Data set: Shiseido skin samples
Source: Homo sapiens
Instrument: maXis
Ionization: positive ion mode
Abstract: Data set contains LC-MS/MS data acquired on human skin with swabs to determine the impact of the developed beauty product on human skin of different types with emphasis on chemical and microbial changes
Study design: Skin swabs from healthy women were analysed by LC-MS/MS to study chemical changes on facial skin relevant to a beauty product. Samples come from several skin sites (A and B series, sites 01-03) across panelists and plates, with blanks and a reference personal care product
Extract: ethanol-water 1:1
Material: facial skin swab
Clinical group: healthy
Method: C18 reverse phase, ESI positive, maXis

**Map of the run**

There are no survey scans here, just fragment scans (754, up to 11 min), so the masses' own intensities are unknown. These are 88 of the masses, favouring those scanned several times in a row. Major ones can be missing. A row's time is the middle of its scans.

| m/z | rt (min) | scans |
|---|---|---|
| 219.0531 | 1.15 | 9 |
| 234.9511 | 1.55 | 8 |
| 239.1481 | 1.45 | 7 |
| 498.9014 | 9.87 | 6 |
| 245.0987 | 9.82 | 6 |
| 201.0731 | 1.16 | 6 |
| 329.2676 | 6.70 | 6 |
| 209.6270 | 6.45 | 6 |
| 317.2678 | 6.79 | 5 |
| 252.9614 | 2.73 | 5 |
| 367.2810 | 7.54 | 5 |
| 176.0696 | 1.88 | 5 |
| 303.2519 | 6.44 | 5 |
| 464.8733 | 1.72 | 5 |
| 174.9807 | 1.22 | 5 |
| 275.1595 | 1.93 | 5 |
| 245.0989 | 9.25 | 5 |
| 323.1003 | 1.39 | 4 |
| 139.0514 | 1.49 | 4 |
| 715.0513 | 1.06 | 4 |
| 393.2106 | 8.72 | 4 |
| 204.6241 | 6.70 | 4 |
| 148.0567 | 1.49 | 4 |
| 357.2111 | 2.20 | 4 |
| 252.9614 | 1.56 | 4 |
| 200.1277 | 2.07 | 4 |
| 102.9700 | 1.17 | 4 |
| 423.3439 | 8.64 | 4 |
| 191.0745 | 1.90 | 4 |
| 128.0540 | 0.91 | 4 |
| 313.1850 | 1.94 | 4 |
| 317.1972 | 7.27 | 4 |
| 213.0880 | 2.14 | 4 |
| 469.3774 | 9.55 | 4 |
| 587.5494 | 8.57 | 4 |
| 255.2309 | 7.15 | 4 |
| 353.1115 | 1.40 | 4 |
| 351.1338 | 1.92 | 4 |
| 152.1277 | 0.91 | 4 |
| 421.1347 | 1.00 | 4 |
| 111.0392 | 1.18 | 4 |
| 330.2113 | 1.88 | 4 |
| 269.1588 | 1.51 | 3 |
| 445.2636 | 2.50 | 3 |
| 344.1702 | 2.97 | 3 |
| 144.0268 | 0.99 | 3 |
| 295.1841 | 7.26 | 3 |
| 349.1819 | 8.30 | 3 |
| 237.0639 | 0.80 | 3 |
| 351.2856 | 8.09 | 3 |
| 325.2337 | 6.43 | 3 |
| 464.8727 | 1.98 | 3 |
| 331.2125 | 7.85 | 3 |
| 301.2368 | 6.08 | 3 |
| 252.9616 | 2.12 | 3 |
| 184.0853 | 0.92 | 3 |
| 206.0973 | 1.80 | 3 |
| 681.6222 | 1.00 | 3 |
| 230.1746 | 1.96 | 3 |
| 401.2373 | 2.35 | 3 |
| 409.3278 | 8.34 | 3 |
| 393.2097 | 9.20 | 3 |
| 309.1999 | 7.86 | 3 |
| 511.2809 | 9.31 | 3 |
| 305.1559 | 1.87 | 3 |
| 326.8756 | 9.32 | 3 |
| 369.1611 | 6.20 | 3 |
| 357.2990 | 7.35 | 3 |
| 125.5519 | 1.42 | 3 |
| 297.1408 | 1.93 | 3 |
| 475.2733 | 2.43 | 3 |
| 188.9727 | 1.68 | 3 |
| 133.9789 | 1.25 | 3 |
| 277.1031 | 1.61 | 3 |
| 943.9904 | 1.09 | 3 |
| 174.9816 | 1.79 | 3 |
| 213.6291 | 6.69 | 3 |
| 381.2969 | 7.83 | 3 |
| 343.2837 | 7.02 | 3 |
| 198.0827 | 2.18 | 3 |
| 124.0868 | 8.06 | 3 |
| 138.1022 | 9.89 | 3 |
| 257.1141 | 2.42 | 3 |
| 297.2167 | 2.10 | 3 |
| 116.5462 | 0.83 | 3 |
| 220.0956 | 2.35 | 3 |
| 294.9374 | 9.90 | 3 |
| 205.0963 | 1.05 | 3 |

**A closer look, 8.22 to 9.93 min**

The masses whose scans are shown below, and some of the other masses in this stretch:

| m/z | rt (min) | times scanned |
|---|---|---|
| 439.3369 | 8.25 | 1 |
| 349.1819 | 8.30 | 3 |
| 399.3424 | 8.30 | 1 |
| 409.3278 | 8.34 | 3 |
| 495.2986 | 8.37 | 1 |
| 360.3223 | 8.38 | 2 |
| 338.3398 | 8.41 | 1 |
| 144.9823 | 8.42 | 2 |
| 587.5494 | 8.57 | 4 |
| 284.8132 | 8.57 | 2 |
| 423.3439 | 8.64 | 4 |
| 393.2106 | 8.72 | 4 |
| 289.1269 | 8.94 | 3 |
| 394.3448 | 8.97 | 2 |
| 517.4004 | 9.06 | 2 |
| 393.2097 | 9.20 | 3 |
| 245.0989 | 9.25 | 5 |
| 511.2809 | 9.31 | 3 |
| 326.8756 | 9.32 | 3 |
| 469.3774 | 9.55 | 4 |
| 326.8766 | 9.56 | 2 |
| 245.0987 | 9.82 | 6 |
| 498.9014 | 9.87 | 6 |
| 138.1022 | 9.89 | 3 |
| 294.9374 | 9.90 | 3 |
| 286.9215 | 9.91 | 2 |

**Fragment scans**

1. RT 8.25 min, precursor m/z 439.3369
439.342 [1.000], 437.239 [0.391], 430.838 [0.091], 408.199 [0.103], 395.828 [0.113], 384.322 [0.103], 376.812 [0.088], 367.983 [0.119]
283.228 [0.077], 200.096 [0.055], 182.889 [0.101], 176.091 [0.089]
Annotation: Best ion formula, uncertain: C24H48NaO5+. Another ion of the same compound would help confirm this.

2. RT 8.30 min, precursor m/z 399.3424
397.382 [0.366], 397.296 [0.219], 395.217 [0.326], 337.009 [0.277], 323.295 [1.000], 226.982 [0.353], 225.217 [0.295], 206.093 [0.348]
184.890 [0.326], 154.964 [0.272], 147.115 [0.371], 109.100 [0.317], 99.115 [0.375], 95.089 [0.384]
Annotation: Best ion formula, uncertain: C24H47O4+. This scan alone may not settle the call.

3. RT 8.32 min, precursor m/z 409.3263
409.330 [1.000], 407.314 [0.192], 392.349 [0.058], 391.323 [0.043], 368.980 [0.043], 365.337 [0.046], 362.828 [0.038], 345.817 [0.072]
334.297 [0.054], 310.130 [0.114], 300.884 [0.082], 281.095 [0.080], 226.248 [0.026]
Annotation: Mass differences fit CO2 to 365.337, C2H5NO2 to 334.297.

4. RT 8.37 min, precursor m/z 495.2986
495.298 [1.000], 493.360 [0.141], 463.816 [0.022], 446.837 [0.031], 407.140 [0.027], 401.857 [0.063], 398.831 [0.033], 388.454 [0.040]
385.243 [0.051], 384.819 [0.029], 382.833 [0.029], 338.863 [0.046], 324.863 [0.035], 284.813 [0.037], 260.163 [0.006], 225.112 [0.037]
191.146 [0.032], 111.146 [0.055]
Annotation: The ion is C29H45NaO3P+. Another ion of the same compound would help confirm this.

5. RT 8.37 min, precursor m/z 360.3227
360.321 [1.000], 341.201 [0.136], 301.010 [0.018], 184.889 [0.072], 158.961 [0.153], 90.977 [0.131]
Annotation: The ion is C22H43NNaO+. Another ion of the same compound would help confirm this.

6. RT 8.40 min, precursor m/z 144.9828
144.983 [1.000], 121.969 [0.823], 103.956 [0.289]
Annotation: The ion is C5H2N2NaS+. This scan alone may not settle the call. Some main peaks are unassigned, so the spectrum may be mixed.

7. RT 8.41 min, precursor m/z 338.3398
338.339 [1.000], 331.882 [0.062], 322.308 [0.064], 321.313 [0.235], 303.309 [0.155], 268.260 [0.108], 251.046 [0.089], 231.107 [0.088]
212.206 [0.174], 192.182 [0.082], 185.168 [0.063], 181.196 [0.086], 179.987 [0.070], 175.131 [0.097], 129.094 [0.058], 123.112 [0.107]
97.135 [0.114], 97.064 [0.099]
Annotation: Best ion formula, uncertain: C22H44NO+. This scan alone may not settle the call.

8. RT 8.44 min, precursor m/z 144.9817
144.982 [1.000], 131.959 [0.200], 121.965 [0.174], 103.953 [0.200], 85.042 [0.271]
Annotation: Best ion formula, uncertain: C2H7ClO3P+.

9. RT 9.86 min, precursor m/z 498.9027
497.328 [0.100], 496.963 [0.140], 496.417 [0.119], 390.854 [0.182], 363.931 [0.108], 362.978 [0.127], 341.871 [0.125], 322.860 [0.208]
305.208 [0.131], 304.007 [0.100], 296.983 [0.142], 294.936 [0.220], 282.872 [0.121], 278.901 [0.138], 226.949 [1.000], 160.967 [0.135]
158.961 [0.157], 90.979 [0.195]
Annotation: Likely salt cluster ion. This scan alone may not settle the call. Confidence 0.76.

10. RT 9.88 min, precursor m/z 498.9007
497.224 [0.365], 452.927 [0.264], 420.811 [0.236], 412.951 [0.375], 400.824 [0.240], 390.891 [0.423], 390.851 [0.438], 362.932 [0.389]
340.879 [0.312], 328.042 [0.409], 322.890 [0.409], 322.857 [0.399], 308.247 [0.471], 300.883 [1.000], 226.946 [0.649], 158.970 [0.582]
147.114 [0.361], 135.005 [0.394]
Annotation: Likely salt cluster ion. This scan alone may not settle the call. Confidence 0.78.

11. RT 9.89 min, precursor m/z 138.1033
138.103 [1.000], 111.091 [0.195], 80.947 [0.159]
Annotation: Ion C7H12N3+, likely [M+H]+ of C7H11N3; structure open. Confidence 0.89.
Peak assignments: 111.091 C6H11N2+ loss of HCN; 138.103 precursor

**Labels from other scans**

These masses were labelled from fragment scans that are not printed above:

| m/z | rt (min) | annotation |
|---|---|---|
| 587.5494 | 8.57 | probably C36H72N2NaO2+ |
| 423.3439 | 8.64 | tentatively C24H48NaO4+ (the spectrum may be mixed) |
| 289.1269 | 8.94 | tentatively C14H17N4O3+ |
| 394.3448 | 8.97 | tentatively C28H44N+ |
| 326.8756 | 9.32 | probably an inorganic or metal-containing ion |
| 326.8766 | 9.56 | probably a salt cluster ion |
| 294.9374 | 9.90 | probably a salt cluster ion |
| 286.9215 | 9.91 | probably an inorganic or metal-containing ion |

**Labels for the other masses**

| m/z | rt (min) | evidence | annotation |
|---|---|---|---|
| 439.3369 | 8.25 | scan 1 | tentatively C24H48NaO5+ |
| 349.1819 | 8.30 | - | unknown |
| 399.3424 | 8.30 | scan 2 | tentatively C24H47O4+ |
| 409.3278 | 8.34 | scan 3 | unknown |
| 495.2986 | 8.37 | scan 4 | probably C29H45NaO3P+ |
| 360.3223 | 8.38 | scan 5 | probably C22H43NNaO+ |
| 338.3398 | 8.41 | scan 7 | tentatively C22H44NO+ |
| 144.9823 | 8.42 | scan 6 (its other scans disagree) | probably C5H2N2NaS+ (the spectrum may be mixed) |
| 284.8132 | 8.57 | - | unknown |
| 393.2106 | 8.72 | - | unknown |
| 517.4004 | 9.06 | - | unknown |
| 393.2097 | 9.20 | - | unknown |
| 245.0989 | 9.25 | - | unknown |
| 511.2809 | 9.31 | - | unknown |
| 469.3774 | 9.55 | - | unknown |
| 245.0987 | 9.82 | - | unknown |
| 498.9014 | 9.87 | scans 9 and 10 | probably a salt cluster ion |
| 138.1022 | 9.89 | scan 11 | probably C7H11N3 [M+H]+ |